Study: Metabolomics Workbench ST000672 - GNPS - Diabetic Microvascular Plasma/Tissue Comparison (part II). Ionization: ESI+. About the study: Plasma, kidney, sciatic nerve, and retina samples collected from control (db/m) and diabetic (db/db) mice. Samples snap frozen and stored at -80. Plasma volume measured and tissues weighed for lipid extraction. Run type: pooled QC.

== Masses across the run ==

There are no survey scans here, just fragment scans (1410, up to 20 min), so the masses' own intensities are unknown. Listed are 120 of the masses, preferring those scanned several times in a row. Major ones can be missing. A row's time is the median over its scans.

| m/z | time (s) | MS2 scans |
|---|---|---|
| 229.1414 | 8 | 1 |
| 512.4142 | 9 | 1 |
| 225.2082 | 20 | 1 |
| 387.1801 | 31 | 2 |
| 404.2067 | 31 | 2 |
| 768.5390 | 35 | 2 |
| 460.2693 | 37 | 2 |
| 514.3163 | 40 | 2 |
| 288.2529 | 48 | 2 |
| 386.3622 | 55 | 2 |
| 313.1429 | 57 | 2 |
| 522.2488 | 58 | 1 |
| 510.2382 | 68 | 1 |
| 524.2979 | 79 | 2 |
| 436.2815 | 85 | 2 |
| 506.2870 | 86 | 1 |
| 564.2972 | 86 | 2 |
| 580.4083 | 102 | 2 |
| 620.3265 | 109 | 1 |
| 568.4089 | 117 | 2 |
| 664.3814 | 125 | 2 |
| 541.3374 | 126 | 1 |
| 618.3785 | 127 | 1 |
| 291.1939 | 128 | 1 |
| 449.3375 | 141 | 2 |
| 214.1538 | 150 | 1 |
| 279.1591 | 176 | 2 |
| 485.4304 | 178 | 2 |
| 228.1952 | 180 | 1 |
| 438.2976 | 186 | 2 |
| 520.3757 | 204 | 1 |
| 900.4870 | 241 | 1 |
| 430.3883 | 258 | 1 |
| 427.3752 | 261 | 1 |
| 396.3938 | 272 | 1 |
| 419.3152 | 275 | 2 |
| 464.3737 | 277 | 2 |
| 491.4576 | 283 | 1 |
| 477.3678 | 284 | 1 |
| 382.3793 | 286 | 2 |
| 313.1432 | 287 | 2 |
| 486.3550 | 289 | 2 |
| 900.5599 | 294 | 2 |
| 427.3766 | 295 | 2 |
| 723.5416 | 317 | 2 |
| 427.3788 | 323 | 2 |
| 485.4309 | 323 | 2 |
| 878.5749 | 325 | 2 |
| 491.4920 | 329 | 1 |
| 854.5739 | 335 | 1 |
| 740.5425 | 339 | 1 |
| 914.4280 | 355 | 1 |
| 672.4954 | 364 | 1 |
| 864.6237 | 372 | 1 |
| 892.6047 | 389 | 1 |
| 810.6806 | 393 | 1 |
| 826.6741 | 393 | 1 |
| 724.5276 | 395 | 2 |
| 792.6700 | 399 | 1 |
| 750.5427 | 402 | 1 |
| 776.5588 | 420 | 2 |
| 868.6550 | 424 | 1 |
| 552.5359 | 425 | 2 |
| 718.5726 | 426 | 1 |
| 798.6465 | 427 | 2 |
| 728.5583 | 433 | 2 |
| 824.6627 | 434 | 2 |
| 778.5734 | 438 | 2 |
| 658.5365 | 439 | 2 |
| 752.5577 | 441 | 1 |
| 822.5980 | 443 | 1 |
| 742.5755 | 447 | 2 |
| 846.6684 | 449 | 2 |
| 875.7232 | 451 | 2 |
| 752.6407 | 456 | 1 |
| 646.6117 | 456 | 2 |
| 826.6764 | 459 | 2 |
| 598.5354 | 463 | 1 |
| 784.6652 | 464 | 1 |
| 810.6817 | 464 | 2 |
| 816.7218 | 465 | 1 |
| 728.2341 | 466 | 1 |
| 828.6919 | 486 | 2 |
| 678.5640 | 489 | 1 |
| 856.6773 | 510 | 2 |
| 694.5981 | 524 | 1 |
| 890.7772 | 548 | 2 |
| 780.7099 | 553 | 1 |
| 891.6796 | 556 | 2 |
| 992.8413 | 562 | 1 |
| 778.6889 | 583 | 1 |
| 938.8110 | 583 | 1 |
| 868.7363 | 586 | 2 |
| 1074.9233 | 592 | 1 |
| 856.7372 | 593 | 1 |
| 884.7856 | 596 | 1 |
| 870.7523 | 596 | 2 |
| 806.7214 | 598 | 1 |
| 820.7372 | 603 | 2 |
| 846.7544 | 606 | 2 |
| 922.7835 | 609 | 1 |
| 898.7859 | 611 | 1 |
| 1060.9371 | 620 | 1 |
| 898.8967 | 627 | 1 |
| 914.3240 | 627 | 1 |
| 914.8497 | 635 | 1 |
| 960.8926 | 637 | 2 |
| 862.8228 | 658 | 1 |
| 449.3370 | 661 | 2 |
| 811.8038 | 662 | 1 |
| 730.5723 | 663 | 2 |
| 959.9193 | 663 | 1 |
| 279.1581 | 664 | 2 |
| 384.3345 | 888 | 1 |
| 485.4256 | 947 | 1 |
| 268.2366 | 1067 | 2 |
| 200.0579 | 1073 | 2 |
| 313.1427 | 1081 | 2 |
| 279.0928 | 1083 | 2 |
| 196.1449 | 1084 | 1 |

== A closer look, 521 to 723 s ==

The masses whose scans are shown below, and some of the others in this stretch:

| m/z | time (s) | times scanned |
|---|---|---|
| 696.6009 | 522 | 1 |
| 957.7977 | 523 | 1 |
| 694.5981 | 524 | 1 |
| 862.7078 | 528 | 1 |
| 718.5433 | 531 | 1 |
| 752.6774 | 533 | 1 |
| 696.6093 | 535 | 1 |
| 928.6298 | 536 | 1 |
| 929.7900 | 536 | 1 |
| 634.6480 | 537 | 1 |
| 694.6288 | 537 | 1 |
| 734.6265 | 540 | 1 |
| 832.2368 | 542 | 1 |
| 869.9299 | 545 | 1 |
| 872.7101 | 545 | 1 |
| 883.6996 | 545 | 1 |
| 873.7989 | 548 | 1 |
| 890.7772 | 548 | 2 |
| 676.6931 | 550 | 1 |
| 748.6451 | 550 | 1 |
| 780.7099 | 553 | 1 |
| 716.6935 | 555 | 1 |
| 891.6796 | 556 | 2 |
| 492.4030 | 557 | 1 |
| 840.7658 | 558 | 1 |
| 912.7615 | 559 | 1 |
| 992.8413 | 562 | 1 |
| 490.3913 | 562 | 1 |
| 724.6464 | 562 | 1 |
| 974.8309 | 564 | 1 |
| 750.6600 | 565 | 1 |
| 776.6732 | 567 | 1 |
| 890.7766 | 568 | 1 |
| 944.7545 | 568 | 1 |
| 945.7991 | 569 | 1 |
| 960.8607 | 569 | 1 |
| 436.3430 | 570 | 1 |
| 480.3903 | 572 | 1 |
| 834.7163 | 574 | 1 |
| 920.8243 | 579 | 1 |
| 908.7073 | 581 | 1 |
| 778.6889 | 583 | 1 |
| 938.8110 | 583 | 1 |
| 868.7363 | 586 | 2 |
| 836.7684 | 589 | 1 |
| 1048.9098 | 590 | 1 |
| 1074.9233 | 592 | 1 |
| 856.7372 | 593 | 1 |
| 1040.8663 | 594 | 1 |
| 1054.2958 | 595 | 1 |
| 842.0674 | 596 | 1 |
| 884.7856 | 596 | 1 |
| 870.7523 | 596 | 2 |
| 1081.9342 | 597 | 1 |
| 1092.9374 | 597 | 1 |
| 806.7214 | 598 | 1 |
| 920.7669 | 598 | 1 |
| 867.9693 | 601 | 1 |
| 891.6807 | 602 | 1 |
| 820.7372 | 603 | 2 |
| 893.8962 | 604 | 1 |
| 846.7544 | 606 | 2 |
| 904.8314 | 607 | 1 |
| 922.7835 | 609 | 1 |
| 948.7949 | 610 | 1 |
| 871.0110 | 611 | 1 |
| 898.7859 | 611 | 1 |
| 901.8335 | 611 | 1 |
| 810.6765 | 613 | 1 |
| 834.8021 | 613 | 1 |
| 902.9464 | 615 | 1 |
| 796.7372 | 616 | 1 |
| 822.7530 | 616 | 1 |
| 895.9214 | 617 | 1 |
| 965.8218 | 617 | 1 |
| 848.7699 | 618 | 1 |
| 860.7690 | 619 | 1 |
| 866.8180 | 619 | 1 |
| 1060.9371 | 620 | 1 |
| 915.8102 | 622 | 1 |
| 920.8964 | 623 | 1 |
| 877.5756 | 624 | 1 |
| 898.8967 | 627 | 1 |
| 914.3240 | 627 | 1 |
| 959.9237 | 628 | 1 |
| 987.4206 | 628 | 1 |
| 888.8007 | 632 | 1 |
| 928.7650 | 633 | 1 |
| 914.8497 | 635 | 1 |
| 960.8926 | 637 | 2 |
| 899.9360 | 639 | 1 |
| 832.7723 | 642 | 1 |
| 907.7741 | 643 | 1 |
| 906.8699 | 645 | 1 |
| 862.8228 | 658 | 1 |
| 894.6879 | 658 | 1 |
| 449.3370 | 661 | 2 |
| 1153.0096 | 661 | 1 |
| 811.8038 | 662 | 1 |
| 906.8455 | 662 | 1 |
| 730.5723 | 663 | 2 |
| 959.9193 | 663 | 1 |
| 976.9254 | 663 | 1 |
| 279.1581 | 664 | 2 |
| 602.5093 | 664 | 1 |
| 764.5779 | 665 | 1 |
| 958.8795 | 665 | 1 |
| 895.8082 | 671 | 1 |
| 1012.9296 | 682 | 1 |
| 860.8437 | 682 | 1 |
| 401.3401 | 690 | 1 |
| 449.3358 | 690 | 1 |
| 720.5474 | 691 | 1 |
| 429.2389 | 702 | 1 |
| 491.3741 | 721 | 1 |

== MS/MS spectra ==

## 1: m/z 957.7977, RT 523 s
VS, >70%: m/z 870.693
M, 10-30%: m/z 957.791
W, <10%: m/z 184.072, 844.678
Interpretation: Ion formula probably C55H110N2O8P+.
Assigned peaks: 184.072 = C5H15NO4P+ | 844.678 = C48H95NO8P+ | 870.693 = C50H97NO8P+ (C5H13N lost) | 957.791 = C55H110N2O8P+ precursor

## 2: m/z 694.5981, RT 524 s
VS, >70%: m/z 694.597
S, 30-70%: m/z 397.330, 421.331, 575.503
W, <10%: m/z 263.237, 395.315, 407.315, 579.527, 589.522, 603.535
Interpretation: Likely formula C42H76O6 ([M+NH4]+, ion C42H80NO6+). Likely class: Glycerolipids.
Assigned peaks: 263.237 = C18H31O+ | 395.315 = C24H43O4+ | 397.330 = C24H45O4+ | 407.315 = C25H43O4+ | 421.331 = C26H45O4+ | 575.503 = C37H67O4+ | 603.535 = C39H71O4+ (C3H9NO2 lost) | 694.597 = C42H80NO6+ precursor

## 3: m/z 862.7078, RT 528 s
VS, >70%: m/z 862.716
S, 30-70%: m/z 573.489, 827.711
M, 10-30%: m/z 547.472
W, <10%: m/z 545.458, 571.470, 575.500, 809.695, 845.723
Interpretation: Lipid HexCer 44:1;O2 (C50H97NO8, [M+Na]+); chains and positions are not fixed. This ion alone may not settle the call.
Assigned peaks: 545.458 = C33H62NaO4+ | 571.470 = C35H64NaO4+ | 573.489 = C35H66NaO4+ | 862.716 = C50H97NNaO8+ precursor

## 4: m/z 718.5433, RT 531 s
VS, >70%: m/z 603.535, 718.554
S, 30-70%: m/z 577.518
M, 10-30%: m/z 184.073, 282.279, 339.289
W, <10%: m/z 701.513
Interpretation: Formula candidates: C46H72NO5+, score 0.08.

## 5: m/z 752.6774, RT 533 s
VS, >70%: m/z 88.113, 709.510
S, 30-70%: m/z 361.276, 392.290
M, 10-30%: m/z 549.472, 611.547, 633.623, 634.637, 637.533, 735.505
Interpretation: Ion formula probably C46H90NO6+.

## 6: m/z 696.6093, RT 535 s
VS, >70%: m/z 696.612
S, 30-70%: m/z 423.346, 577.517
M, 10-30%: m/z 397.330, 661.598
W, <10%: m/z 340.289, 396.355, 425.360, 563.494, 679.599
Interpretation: Composition C42H82NO6+; not identified further. Likely class: Glycerolipids.
Assigned peaks: 397.330 = C24H45O4+ | 423.346 = C26H47O4+ | 425.360 = C26H49O4+ | 577.517 = C37H69O4+ | 661.598 = C42H79NO4+• | 696.612 = C42H82NO6+ precursor

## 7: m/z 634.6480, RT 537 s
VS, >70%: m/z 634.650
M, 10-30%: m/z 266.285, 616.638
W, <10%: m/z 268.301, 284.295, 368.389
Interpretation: Composition C42H84NO2+; not identified further.
Assigned peaks: 266.285 = C18H36N+ | 268.301 = C18H38N+ | 284.295 = C18H38NO+ | 368.389 = C24H50NO+ | 616.638 = C42H82NO+ (H2O lost) | 634.650 = C42H84NO2+ precursor

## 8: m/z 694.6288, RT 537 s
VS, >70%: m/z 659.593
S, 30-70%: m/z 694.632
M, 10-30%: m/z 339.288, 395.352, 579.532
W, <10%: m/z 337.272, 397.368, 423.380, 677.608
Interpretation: Likely formula C43H80O5 ([M+NH4]+, ion C43H84NO5+).
Assigned peaks: 337.272 = C21H37O3+ | 339.288 = C21H39O3+ | 395.352 = C25H47O3+ | 397.368 = C25H49O3+ | 579.532 = C37H71O4+ | 659.593 = C43H79O4+ (H2O + NH3 lost) | 677.608 = C43H81O5+ (NH3 lost) | 694.632 = C43H84NO5+ precursor

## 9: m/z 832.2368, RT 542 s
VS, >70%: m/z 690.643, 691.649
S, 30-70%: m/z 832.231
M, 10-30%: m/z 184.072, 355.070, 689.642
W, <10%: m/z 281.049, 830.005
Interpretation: Reads as siloxane background ion. A better scan would help confirm this.

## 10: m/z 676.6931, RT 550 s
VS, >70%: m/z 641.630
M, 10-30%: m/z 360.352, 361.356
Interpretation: Reads as inorganic or metal-containing ion.

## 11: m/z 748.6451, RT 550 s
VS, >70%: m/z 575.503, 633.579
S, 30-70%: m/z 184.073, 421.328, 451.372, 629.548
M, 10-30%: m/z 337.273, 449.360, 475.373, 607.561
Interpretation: triacylglycerol; TG 43:3; C46H82O6; [M+NH4]+. Sum composition; the individual chains are not resolved.
Assigned peaks: 337.273 = C21H37O3+ | 575.503 = C37H67O4+ | 629.548 = C41H73O4+ | 633.579 = C41H77O4+

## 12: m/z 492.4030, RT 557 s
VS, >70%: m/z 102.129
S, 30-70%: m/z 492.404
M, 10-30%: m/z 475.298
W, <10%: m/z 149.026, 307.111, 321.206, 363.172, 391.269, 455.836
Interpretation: Ion formula probably C30H54NO4+. The call may need more than this one scan.
Assigned peaks: 321.206 = C19H29O4+ | 492.404 = C30H54NO4+ precursor

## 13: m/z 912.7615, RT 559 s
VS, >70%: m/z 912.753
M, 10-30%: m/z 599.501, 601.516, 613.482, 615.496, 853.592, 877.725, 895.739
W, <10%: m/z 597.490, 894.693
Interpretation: Precursor loses NH3 to 895.739, H2O + NH3 to 877.725. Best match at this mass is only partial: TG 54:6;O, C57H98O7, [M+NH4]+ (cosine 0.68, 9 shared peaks). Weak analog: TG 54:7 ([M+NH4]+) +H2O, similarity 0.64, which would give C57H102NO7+.

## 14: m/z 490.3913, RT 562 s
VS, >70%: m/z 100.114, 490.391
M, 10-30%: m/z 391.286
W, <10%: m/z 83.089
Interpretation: Ion formula probably C30H52NO4+. A better scan would help confirm this.

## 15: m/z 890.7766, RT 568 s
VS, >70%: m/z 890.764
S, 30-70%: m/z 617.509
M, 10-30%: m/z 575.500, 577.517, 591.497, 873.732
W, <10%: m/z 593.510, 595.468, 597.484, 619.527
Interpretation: Composition C55H104NO7+; not identified further.
Assigned peaks: 575.500 = C37H67O4+ | 577.517 = C37H69O4+ | 591.497 = C37H67O5+ | 593.510 = C37H69O5+ | 619.527 = C39H71O5+

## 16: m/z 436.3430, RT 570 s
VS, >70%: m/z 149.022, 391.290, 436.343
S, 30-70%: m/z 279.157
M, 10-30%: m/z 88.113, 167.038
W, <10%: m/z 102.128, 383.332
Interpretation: Composition C26H46NO4+; not identified further.
Assigned peaks: 149.022 = C8H5O3+ | 279.157 = C16H23O4+ | 436.343 = C26H46NO4+ precursor

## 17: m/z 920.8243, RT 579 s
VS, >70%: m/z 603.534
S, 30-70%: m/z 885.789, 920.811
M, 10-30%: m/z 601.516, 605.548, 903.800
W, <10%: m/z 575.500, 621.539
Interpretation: Ion formula probably C57H110NO7+.
Assigned peaks: 575.500 = C37H67O4+ | 603.534 = C39H71O4+ | 605.548 = C39H73O4+ | 885.789 = C57H105O6+ (H2O + NH3 lost) | 903.800 = C57H107O7+ (NH3 lost)

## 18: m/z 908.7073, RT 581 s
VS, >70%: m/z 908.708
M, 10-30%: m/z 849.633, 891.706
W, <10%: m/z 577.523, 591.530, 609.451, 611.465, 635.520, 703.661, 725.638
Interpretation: Likely formula C51H100NO8P ([M+Na]+, ion C51H100NNaO8P+). Likely class: Glycerophospholipids.
Assigned peaks: 577.523 = C37H69O4+ | 609.451 = C32H66O8P+ | 611.465 = C32H68O8P+ | 849.633 = C48H91NaO8P+ (C3H9N lost) | 908.708 = C51H100NNaO8P+ precursor

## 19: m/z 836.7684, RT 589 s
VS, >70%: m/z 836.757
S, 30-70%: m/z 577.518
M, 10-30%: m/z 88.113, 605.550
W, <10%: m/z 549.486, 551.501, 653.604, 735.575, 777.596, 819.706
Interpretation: Composition C52H102NO6+; not identified further. Likely class: Glycerolipids. A better scan would help confirm this.
Assigned peaks: 549.486 = C35H65O4+ | 551.501 = C35H67O4+ | 577.518 = C37H69O4+ | 605.550 = C39H73O4+ | 653.604 = C41H81O5+

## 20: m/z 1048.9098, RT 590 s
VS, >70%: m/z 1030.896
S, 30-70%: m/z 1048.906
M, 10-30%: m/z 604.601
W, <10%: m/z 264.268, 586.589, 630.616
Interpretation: Ion formula probably C64H122NO9+. Likely class: Sphingolipids.
Assigned peaks: 264.268 = C18H34N+ | 586.589 = C40H76NO+ | 604.601 = C40H78NO2+ | 630.616 = C42H80NO2+ | 1030.896 = C64H120NO8+ (H2O lost) | 1048.906 = C64H122NO9+ precursor

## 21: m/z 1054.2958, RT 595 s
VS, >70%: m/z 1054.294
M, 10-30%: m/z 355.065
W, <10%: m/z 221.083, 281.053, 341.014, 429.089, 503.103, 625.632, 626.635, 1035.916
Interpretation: Reads as siloxane background ion. A better scan would help confirm this.

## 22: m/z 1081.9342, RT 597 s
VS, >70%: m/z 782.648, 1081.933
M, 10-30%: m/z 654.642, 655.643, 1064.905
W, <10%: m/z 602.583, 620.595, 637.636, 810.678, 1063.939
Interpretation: Ion formula probably C64H125N2O10+. This ion alone may not settle the call.
Assigned peaks: 620.595 = C40H78NO3+ | 654.642 = C41H84NO4+ | 655.643 = C45H83O2+ | 782.648 = C46H88NO8+ | 810.678 = C48H92NO8+ | 1064.905 = C64H122NO10+ (NH3 lost) | 1081.933 = C64H125N2O10+ precursor

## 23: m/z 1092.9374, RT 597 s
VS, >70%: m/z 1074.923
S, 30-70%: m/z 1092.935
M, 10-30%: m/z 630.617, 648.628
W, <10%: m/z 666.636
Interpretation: Likely formula C66H125NO10 ([M+H]+, ion C66H126NO10+).
Structure candidates for C66H125NO10 [M+H]+, most likely first: 15% CCCCCCC=CCCCCCCCCCC(=O)OC1C(OCC(NC(=O)C(O)CCCCCCCCCCCCCCCCCCCCCC)C(O)C=CCCCCCCCCCCCCC)OC(CO)C(O)C1O | 85% other
Assigned peaks: 630.617 = C42H80NO2+ | 648.628 = C42H82NO3+ | 666.636 = C42H84NO4+ | 1074.923 = C66H124NO9+ (H2O lost) | 1092.935 = C66H126NO10+ precursor

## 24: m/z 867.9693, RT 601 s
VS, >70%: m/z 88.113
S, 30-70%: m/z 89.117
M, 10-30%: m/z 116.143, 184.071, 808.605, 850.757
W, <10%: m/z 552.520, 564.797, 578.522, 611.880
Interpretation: Low-mass fragments fit 116.143 C7H18N+, 88.113 C5H14N+.

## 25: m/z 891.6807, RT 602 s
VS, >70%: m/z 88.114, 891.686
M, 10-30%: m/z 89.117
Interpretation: Composition C55H96KO6+; not identified further. This ion alone may not settle the call.

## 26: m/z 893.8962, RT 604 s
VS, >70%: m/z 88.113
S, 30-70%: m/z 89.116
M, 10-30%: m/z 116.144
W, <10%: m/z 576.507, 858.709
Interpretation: Low-mass fragments fit 116.144 C7H18N+, 88.113 C5H14N+.

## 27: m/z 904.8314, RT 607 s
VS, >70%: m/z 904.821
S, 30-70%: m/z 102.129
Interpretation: Ion formula probably C57H110NO6+. A better scan would help confirm this.

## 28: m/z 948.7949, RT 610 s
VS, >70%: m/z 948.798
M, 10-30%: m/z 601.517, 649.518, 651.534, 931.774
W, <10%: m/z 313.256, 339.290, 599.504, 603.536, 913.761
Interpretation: triacylglycerol; TG 58:8; C61H102O6; [M+NH4]+. Only the total of carbons and double bonds is known.
Assigned peaks: 339.290 = C21H39O3+ | 599.504 = C39H67O4+ | 601.517 = C39H69O4+ | 603.536 = C39H71O4+ | 649.518 = C43H69O4+ | 651.534 = C43H71O4+ | 913.761 = C61H101O5+ (H2O + NH3 lost) | 931.774 = C61H103O6+ (NH3 lost) | 948.798 = C61H106NO6+ precursor

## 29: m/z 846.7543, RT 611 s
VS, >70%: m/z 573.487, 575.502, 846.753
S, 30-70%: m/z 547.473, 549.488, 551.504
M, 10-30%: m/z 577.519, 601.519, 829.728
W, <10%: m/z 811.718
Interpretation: Level 3: TG 50:3 | C53H96O6 | [M+NH4]+. Sum composition; the individual chains are not resolved.
Assigned peaks: 547.473 = C35H63O4+ | 549.488 = C35H65O4+ | 551.504 = C35H67O4+ | 573.487 = C37H65O4+ | 575.502 = C37H67O4+ | 577.519 = C37H69O4+ | 601.519 = C39H69O4+ | 811.718 = C53H95O5+ (H2O + NH3 lost) | 829.728 = C53H97O6+ (NH3 lost) | 846.753 = C53H100NO6+ precursor

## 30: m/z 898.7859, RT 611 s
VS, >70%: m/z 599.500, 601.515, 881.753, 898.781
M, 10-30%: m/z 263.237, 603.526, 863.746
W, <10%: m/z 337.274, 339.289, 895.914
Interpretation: Composition C57H104NO6+; not identified further.

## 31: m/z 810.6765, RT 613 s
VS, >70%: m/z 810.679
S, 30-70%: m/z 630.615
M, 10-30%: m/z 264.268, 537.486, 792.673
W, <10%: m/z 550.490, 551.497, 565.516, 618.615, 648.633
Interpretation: Level 3: HexCer 18:1;O2/24:1 | C48H91NO8 | [M+H]+. Double-bond positions are not determined.
Assigned peaks: 264.268 = C18H34N+ | 537.486 = C34H65O4+ | 565.516 = C36H69O4+ | 618.615 = C41H80NO2+ | 630.615 = C42H80NO2+ | 648.633 = C42H82NO3+ | 792.673 = C48H90NO7+ (H2O lost) | 810.679 = C48H92NO8+ precursor

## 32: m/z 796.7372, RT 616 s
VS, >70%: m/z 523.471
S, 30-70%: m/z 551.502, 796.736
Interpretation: Lipid: TG 46:0 (C49H94O6, [M+NH4]+). Sum composition; the individual chains are not resolved.
Assigned peaks: 523.471 = C33H63O4+ | 551.502 = C35H67O4+ | 796.736 = C49H98NO6+ precursor

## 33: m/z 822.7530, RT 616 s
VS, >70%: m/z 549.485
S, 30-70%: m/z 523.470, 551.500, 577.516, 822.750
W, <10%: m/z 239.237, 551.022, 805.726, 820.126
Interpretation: [M+NH4]+ of TG 48:1, C51H96O6 (rule-based lipid annotation).
Assigned peaks: 239.237 = C16H31O+ | 523.470 = C33H63O4+ | 549.485 = C35H65O4+ | 551.500 = C35H67O4+ | 577.516 = C37H69O4+ | 805.726 = C51H97O6+ (NH3 lost) | 822.750 = C51H100NO6+ precursor

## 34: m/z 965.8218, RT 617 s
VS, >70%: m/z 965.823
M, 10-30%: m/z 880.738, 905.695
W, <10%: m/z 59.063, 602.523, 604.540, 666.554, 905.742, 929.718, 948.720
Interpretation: Ion formula probably C61H109N2O6+. This ion alone may not settle the call.
Assigned peaks: 666.554 = C39H74N2O6+• | 880.738 = C56H98NO6+ (C5H11N lost) | 965.823 = C61H109N2O6+ precursor

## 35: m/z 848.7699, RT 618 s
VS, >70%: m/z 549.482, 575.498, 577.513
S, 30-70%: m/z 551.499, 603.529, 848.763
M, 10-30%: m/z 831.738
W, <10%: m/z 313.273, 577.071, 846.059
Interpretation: [M+NH4]+ of TG 50:2, C53H98O6 (rule-based lipid annotation).
Assigned peaks: 313.273 = C19H37O3+ | 848.763 = C53H102NO6+ precursor

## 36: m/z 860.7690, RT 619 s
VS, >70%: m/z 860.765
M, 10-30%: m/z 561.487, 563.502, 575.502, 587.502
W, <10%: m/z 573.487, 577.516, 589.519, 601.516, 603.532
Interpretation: triacylglycerol; TG 51:3; C54H98O6; [M+NH4]+.
Assigned peaks: 561.487 = C36H65O4+ | 563.502 = C36H67O4+ | 573.487 = C37H65O4+ | 575.502 = C37H67O4+ | 577.516 = C37H69O4+ | 587.502 = C38H67O4+ | 589.519 = C38H69O4+ | 601.516 = C39H69O4+ | 603.532 = C39H71O4+ | 860.765 = C54H102NO6+ precursor

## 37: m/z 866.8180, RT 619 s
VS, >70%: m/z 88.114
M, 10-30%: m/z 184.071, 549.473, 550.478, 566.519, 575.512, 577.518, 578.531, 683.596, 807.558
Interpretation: Composition C54H108NO6+; not identified further. A better scan would help confirm this.

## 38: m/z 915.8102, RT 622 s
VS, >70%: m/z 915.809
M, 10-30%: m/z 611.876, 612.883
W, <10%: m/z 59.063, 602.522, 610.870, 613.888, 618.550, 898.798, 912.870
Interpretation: Ion formula probably C57H107N2O6+. This ion alone may not settle the call.

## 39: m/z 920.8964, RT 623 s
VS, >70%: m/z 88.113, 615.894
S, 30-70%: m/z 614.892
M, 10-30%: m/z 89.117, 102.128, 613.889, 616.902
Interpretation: Low-mass fragments fit 102.128 C6H16N+, 88.113 C5H14N+.

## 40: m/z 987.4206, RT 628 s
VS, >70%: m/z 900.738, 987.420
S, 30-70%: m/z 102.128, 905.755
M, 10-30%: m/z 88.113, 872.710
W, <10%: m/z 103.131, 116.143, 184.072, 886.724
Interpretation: Low-mass fragments fit 116.143 C7H18N+, 102.128 C6H16N+, 88.113 C5H14N+.

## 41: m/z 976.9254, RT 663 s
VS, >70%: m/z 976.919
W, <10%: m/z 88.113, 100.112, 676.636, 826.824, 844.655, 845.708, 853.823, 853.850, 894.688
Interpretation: Low-mass fragments fit 100.112 C6H14N+, 88.113 C5H14N+.

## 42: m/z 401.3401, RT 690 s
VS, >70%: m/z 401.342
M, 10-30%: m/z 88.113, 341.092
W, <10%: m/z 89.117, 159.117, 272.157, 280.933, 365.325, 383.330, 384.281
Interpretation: Precursor loses H2O to 383.330. Low-mass fragments fit 159.117 C12H15+, 88.113 C5H14N+.

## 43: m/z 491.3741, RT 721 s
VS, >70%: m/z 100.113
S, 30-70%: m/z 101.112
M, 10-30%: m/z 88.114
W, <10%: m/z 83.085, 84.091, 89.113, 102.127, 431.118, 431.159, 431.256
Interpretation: Low-mass fragments fit 100.113 C6H14N+, 83.085 C6H11+.

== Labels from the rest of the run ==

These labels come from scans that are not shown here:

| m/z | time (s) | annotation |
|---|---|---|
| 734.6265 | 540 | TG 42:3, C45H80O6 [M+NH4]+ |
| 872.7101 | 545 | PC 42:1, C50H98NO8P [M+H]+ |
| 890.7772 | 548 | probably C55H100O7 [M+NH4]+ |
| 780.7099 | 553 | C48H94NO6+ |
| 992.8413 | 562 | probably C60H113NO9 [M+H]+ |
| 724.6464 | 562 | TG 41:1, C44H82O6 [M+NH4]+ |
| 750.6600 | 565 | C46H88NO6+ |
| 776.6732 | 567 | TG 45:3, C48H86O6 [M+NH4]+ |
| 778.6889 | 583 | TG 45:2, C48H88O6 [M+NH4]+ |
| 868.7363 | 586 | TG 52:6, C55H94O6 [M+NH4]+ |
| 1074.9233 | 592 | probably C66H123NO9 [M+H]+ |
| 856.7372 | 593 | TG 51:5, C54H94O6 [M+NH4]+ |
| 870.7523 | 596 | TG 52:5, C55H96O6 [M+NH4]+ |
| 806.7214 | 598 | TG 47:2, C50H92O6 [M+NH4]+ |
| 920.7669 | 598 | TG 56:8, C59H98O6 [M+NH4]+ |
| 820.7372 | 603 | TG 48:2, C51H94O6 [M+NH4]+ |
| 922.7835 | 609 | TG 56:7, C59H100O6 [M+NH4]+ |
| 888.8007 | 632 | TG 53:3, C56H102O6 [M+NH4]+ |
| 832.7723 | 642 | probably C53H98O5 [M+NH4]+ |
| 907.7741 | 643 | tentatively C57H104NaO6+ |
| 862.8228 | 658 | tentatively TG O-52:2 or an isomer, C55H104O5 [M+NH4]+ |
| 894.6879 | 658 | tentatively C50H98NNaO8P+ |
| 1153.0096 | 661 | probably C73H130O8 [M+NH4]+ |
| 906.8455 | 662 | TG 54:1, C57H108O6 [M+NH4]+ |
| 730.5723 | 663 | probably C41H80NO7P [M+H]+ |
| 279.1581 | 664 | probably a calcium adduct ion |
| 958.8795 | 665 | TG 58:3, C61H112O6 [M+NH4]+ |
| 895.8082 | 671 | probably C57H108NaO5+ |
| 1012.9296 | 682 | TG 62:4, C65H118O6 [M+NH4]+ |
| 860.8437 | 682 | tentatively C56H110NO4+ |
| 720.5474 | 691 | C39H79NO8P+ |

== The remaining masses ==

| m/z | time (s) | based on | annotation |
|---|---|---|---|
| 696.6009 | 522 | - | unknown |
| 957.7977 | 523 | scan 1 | tentatively C55H110N2O8P+ |
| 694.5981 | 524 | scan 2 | probably C42H76O6 [M+NH4]+ |
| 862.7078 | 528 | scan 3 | likely HexCer 44:1;O2, C50H97NO8 [M+Na]+ |
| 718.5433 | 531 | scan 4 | unknown |
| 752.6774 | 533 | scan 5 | tentatively C46H90NO6+ |
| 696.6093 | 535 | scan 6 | C42H82NO6+ |
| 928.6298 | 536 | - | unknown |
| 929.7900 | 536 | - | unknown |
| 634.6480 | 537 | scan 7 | C42H84NO2+ |
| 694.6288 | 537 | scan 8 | probably C43H80O5 [M+NH4]+ |
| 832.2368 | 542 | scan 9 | probably a siloxane background ion |
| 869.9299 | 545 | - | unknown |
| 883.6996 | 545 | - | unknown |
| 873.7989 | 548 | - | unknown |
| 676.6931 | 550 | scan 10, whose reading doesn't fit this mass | unknown |
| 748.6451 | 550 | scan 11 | TG 43:3, C46H82O6 [M+NH4]+ |
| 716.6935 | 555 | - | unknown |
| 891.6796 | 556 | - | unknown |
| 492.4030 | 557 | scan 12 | tentatively C30H54NO4+ |
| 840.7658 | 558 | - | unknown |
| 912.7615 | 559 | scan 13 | unknown |
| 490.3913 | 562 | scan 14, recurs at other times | tentatively C30H52NO4+ (perhaps background, or a peak's tail) |
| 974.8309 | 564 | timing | probably [M+H-H2O]+ of the molecule that gives 992.8413 (C60H113NO9) |
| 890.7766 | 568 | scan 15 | C55H104NO7+ |
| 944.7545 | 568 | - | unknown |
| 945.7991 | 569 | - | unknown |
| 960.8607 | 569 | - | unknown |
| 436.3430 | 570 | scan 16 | C26H46NO4+ |
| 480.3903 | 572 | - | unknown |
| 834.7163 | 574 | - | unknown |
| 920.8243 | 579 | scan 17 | tentatively C57H110NO7+ |
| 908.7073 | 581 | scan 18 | probably C51H100NO8P [M+Na]+ |
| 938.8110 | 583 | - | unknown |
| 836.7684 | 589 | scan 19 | probably C52H102NO6+ |
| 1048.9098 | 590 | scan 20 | tentatively C64H122NO9+ |
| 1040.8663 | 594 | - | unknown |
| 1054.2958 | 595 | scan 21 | probably a siloxane background ion |
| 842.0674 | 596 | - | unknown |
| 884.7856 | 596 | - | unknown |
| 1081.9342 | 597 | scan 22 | tentatively C64H125N2O10+ |
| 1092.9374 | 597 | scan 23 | probably C66H125NO10 [M+H]+ |
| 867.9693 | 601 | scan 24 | unknown |
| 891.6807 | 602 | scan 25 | probably C55H96KO6+ |
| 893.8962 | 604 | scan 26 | unknown |
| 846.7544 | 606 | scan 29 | TG 50:3, C53H96O6 [M+NH4]+ |
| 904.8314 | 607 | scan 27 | tentatively C57H110NO6+ |
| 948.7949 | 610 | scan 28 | TG 58:8, C61H102O6 [M+NH4]+ |
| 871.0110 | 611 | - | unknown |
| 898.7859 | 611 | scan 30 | probably C57H104NO6+ |
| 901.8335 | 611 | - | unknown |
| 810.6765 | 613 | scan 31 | HexCer 18:1;O2/24:1, C48H91NO8 [M+H]+ |
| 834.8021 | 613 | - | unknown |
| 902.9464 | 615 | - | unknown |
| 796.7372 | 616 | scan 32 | TG 46:0, C49H94O6 [M+NH4]+ |
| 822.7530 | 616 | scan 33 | TG 48:1, C51H96O6 [M+NH4]+ |
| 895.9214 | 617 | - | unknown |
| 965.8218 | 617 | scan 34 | tentatively C61H109N2O6+ |
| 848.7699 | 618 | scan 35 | TG 50:2, C53H98O6 [M+NH4]+ |
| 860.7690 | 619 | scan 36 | TG 51:3, C54H98O6 [M+NH4]+ |
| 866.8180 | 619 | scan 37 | probably C54H108NO6+ |
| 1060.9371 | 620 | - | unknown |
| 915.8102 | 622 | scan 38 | tentatively C57H107N2O6+ |
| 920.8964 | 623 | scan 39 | unknown |
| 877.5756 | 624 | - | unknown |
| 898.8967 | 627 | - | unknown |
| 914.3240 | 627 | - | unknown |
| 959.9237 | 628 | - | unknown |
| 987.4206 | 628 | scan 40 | unknown |
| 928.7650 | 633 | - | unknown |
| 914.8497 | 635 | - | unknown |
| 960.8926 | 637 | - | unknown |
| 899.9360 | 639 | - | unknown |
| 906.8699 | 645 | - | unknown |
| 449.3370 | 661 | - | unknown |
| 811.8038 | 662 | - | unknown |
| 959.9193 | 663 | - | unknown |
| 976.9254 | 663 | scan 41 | unknown |
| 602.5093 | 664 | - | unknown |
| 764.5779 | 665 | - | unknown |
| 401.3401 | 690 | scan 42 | unknown |
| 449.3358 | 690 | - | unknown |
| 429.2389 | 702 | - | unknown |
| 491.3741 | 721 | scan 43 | unknown |

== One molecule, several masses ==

- At 562 s, 2 masses probably come from one molecule, C60H113NO9: 992.8413 [M+H]+ and 974.8309 [M+H-H2O]+.